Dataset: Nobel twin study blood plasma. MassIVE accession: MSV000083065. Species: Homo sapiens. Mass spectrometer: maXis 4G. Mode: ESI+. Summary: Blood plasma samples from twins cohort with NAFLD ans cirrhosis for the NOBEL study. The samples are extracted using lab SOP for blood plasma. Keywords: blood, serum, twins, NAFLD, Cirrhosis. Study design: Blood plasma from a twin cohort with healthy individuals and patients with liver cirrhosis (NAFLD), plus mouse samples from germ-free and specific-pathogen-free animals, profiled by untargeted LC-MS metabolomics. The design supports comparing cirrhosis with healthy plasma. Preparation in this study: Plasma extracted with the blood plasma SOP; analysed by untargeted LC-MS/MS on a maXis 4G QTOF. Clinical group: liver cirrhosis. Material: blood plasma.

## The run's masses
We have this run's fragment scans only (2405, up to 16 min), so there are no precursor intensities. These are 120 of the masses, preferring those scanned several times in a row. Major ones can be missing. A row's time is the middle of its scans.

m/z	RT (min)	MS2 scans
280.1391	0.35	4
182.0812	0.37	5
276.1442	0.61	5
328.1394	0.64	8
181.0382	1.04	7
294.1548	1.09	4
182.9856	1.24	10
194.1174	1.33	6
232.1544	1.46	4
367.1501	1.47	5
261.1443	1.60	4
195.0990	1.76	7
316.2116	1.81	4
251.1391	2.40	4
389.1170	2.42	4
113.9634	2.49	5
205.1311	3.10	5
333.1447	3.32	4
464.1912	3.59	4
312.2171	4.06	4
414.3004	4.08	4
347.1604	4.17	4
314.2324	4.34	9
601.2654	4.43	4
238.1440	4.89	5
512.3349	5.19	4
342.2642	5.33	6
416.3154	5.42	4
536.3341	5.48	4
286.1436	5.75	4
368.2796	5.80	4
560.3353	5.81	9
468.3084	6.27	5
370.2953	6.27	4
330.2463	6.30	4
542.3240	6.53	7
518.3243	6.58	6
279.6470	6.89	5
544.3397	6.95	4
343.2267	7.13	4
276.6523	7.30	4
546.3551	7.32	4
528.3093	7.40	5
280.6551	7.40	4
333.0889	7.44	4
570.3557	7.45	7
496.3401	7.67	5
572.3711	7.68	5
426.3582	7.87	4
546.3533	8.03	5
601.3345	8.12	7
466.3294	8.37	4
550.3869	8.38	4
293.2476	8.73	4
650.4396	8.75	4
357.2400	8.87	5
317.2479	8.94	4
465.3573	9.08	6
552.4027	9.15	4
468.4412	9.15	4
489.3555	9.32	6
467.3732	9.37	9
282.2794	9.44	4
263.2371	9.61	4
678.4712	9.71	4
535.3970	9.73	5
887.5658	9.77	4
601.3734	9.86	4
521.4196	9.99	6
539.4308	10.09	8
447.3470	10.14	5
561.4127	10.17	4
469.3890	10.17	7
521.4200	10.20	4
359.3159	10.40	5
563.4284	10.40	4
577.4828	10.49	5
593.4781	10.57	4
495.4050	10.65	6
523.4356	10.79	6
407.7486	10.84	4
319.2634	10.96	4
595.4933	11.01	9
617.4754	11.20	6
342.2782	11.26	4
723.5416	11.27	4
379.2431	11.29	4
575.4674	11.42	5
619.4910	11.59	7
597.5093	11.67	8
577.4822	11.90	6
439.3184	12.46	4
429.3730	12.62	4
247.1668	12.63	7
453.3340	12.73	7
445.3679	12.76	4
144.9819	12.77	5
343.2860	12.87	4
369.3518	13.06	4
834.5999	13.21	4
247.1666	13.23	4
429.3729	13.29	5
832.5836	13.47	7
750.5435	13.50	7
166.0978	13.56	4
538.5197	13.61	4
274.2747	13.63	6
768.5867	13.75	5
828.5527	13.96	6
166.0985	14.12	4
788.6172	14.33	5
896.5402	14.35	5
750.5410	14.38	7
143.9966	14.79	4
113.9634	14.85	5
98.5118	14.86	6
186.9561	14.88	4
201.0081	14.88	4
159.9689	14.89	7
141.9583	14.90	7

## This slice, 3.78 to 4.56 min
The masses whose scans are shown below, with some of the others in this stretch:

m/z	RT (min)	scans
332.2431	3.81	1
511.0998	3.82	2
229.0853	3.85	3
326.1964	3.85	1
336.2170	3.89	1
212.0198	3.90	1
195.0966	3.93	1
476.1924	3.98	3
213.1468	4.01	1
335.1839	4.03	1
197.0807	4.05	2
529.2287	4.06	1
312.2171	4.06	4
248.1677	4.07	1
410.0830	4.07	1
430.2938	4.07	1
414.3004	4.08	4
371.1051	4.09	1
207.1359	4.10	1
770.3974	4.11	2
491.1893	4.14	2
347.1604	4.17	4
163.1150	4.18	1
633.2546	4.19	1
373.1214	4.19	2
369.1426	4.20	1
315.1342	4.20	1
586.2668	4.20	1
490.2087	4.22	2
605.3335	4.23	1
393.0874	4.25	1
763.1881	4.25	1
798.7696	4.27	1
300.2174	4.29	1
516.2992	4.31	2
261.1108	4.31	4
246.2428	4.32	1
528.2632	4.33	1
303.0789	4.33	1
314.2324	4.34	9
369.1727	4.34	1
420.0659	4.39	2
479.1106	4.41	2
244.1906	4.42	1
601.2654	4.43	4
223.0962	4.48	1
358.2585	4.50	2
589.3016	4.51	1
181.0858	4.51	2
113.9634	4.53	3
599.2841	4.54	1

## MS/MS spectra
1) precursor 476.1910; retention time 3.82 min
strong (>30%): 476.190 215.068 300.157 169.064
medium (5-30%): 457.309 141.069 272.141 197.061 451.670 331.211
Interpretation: Best ion formula, uncertain: C24H30NO9+. A better scan would help confirm this.

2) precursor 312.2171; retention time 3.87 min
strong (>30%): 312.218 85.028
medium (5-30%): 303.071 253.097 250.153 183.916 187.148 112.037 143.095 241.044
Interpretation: Composition C17H30NO4+; not identified further.

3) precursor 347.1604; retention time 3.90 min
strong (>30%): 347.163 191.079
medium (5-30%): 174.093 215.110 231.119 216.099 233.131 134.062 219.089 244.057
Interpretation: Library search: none. No formula scored well.

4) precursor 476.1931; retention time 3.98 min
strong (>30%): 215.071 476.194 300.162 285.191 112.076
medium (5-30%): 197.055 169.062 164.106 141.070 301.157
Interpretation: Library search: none. No formula scored well. Neutral losses: C6H8O6 to 300.162. Fragments with one fitting formula: 112.076 C6H10NO+.

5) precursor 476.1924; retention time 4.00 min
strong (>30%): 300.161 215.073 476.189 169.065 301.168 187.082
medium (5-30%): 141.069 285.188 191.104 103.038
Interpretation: Best ion formula, uncertain: C24H30NO9+. A better scan would help confirm this.

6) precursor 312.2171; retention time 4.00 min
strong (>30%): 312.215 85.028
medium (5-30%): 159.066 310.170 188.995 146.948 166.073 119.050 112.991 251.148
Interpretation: Best ion formula, uncertain: C17H30NO4+.

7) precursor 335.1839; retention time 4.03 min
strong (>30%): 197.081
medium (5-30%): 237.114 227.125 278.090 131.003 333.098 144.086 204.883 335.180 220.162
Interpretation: Best ion formula, uncertain: C19H27O5+. A better scan would help confirm this. Much of the strong signal is not assigned to this ion.

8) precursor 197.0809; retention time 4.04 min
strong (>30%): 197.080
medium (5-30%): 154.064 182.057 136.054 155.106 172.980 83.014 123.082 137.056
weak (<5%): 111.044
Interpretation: Best ion formula, uncertain: C10H13O4+.

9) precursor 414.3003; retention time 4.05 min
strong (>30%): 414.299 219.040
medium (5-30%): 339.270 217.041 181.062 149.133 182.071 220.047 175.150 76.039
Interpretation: Composition C26H40NO3+; not identified further. A better scan would help confirm this.

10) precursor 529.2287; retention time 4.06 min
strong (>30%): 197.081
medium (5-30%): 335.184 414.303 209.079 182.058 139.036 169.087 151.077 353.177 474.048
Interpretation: Best ion formula, uncertain: C25H37O12+. This ion alone may not settle the call.
Assigned peaks:
197.081 C10H13O4+
335.184 C19H27O5+

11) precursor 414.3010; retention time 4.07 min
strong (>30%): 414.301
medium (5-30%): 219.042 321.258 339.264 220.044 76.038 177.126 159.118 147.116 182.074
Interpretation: Composition C26H40NO3+; not identified further. A better scan would help confirm this.

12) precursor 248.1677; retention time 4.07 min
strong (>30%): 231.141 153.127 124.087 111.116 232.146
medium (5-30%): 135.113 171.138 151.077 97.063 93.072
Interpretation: Best ion formula, uncertain: C12H26NO2S+. A better scan would help confirm this.
Assigned peaks:
111.116 C8H15+
153.127 C10H17O+
171.138 C10H19O2+
231.141 C12H23O2S+

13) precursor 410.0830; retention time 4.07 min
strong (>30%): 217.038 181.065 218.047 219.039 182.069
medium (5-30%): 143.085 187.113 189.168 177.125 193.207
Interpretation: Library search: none. No formula scored well. Fragments with one fitting formula: 143.085 C11H11+.

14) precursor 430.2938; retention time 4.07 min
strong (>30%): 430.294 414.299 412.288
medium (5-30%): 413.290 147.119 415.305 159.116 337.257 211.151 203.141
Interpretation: Best ion formula, uncertain: C26H40NO4+. A better scan would help confirm this.

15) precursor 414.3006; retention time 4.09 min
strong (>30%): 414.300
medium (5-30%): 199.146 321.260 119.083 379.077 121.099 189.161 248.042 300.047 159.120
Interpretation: Composition C26H40NO3+; not identified further. A better scan would help confirm this. Much of the strong signal is not assigned to this ion.

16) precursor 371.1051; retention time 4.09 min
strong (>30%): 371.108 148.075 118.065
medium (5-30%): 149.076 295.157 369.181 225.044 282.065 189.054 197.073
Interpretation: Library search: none. No formula scored well. Fragments with one fitting formula: 118.065 C8H8N+.

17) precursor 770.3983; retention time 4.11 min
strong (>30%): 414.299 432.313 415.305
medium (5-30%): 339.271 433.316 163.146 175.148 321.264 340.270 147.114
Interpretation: Best ion formula, uncertain: C38H60NO15+. A better scan would help confirm this.
Assigned peaks:
175.148 C13H19+
321.264 C17H37O5+
414.299 C26H40NO3+

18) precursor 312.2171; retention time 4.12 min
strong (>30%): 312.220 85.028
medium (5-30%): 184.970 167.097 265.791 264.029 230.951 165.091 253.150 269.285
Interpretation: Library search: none. No formula scored well. Fragments with one fitting formula: 85.028 C4H5O2+.

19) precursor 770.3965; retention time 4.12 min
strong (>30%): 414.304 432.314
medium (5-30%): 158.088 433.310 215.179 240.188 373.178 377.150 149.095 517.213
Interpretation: Best ion formula, uncertain: C38H60NO15+. A better scan would help confirm this.

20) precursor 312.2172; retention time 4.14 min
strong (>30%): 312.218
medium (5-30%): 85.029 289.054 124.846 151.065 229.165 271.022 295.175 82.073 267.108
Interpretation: Best ion formula, uncertain: C17H30NO4+.

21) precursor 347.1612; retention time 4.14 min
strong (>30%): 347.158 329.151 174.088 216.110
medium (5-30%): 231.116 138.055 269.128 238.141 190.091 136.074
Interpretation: Composition C18H23N2O5+; not identified further. A better scan would help confirm this.

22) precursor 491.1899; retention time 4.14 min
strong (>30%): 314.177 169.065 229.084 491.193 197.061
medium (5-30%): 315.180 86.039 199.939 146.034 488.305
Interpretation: Best ion formula, uncertain: C23H32NaO10+. A better scan would help confirm this.

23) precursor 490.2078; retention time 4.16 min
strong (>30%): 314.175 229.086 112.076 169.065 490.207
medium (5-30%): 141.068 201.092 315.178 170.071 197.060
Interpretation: C25H32NO9+; most likely C25H31NO9 as [M+H]+. No structure assigned.
Chance of each structure for C25H31NO9 [M+H]+:
0.15 COc1cc(C=CC=CC=CC(=O)N2CCCCC2)ccc1OC1OC(C(=O)O)C(O)C(O)C1O (in silico)
0.85 something else
Assigned peaks:
112.076 C6H10NO+
169.065 C12H9O+
197.060 C13H9O2+
229.086 C14H13O3+
314.175 C19H24NO3+
490.207 C25H32NO9+ precursor

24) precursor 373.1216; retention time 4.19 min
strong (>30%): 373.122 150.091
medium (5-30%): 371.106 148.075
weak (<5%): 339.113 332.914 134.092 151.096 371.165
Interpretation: [M+H]+ of C19H20N2O4S; best candidate, uncertain: Hydroxypioglitazone, CC(O)c1ccc(CCOc2ccc(CC3SC(=O)NC3=O)cc2)nc1.
Chance of each structure for C19H20N2O4S [M+H]+:
0.56 Hydroxypioglitazone, CC(O)c1ccc(CCOc2ccc(CC3SC(=O)NC3=O)cc2)nc1
0.16 CCc1ccc(C(O)COc2ccc(CC3SC(=O)NC3=O)cc2)nc1
0.05 CCc1ccc(CCOc2ccc(CC3SC(=O)NC3=O)cc2)[n+]([O-])c1
0.23 something else
Assigned peaks:
148.075 C9H10NO+
150.091 C9H12NO+
373.122 C19H21N2O4S+ precursor

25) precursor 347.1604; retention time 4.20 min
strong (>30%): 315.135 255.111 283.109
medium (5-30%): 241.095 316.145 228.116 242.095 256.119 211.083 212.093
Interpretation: C18H23N2O5+; most likely C18H22N2O5 as [M+H]+. No structure assigned.

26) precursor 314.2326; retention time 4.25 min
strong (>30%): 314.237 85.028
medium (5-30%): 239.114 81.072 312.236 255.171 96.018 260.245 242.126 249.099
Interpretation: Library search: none. No formula scored well. Fragments with one fitting formula: 85.028 C4H5O2+.

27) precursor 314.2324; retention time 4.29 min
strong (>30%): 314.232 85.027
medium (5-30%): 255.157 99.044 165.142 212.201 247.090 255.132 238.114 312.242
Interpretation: Best ion formula, uncertain: C17H32NO4+. A better scan would help confirm this.

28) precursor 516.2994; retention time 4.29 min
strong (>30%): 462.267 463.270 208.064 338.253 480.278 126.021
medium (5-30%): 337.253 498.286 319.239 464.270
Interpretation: Composition C26H46NO7S+; not identified further. Class: Steroids and steroid derivatives.
Chance of each structure for C26H45NO7S [M+H]+:
0.05 taurohyocholic acid, CC(CCC(=O)NCCS(=O)(=O)O)C1CCC2C3C(O)C(O)C4CC(O)CCC4(C)C3CCC12C
0.05 CC(CCC(=O)NCCS(=O)(=O)O)C1CCC2C3(O)CCC4CC(O)CCC4(C)C3CC(O)C12C
0.03 CC(CCC(=O)NCCS(=O)(=O)O)C1CCC2C3CC(O)C4CC(O)CCC4(C)C3CC(O)C12C
0.87 something else
Assigned peaks:
126.021 C2H8NO3S+
208.064 C7H14NO4S+
337.253 C24H33O+
338.253 C16H36NO6+
462.267 C26H40NO4S+
463.270 C23H43O7S+
480.278 C26H42NO5S+
498.286 C26H44NO6S+

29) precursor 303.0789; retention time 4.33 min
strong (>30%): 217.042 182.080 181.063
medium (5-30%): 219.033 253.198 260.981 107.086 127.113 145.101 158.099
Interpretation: Best ion formula, uncertain: C17H16ClO3+. A better scan would help confirm this. Much of the strong signal is not assigned to this ion.

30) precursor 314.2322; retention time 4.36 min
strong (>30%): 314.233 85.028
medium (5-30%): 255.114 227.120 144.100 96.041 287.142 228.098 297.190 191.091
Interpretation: Best ion formula, uncertain: C17H32NO4+.

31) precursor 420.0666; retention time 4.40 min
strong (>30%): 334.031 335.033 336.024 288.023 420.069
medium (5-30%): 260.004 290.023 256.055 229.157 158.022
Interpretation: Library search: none. Candidate ion formulas, none certain: C15H16F2N3O7S+ 0.13. Neutral losses: C5H8O4 to 288.023.

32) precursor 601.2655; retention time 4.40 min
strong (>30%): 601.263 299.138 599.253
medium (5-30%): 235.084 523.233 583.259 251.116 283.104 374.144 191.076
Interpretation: Best ion formula, uncertain: C33H37N4O7+. A better scan would help confirm this.
Assigned peaks:
235.084 C12H13NO4+•
283.104 C13H17NO6+•
299.138 C17H19N2O3+
523.233 C31H31N4O4+
601.263 C33H37N4O7+ precursor

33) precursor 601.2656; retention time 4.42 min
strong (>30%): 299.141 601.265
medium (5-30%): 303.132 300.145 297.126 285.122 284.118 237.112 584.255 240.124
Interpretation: Best ion formula, uncertain: C33H37N4O7+. Class: Tetrapyrroles and derivatives.
Assigned peaks:
237.112 C13H17O4+
240.124 C12H18NO4+
284.118 C19H14N3+
285.122 C16H17N2O3+
297.126 C20H15N3+•
299.141 C20H17N3+•
303.132 C16H19N2O4+
601.265 C33H37N4O7+ precursor

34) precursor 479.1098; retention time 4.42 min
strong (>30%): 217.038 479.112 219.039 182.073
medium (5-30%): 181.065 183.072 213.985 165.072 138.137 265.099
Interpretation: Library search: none. No formula scored well.

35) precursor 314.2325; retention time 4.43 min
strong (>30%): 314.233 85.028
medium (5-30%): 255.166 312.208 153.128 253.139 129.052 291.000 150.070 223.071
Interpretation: Best ion formula, uncertain: C17H32NO4+.
Assigned peaks:
85.028 C4H5O2+
153.128 C10H17O+
314.233 C17H32NO4+ precursor

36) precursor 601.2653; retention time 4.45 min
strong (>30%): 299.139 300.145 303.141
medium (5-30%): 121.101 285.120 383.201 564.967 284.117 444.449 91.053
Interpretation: Best ion formula, uncertain: C33H37N4O7+. A better scan would help confirm this.

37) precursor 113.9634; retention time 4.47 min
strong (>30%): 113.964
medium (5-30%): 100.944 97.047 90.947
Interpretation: Reads as iron adduct ion (FeC2H4NO+). A better scan would help confirm this.

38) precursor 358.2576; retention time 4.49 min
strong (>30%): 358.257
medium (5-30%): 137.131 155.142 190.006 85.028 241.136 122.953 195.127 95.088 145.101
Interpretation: Best ion formula, uncertain: C19H36NO5+. A better scan would help confirm this.

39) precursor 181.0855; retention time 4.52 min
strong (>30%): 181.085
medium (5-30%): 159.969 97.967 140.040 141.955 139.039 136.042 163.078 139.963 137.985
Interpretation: Composition C10H13O3+; not identified further. A better scan would help confirm this.

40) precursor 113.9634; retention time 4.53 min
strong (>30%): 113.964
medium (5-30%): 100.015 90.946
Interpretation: Reads as iron adduct ion (FeC2H4NO+). A better scan would help confirm this.

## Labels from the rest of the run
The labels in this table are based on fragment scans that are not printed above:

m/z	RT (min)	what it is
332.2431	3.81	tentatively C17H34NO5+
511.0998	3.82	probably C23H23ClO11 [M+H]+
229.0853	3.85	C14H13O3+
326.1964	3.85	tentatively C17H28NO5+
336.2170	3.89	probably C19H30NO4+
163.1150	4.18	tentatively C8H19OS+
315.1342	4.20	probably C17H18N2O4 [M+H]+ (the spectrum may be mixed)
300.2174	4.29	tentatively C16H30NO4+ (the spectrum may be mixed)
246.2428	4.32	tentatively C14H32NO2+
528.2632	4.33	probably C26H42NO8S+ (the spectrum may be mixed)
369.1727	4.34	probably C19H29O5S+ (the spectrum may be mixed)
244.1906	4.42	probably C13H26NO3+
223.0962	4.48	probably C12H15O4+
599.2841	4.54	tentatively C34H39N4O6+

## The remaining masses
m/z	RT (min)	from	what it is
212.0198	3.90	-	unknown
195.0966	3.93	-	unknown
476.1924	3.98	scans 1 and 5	tentatively C24H30NO9+
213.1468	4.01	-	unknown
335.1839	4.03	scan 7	tentatively C19H27O5+ (the spectrum may be mixed)
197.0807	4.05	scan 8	tentatively C10H13O4+
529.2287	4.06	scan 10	tentatively C25H37O12+
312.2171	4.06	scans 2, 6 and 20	probably C17H30NO4+
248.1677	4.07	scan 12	tentatively C12H26NO2S+
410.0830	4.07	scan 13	unknown
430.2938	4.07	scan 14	tentatively C26H40NO4+
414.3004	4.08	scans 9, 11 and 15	probably C26H40NO3+
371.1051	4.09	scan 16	unknown
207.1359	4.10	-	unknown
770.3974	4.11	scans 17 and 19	tentatively C38H60NO15+
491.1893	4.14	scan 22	tentatively C23H32NaO10+
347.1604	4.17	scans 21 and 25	probably C18H22N2O5 [M+H]+
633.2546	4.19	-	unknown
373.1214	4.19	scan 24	tentatively Hydroxypioglitazone, C19H20N2O4S [M+H]+
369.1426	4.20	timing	probably [M+Na]+ of the molecule that gives 347.1604 (C18H22N2O5)
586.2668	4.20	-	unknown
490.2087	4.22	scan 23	probably C25H31NO9 [M+H]+
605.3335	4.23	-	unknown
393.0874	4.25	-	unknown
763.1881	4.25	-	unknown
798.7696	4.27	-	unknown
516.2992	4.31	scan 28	C26H46NO7S+
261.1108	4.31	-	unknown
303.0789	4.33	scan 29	tentatively C17H16ClO3+ (the spectrum may be mixed)
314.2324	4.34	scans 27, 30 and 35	tentatively C17H32NO4+
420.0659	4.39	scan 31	unknown
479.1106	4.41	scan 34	unknown
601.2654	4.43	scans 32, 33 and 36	tentatively C33H37N4O7+
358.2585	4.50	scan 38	tentatively C19H36NO5+
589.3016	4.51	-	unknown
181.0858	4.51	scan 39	probably C10H13O3+
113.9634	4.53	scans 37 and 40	probably an iron adduct ion

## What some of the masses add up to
- At 4.17 min, 2 masses probably come from one molecule, C18H22N2O5: 347.1604 [M+H]+ and 369.1426 [M+Na]+.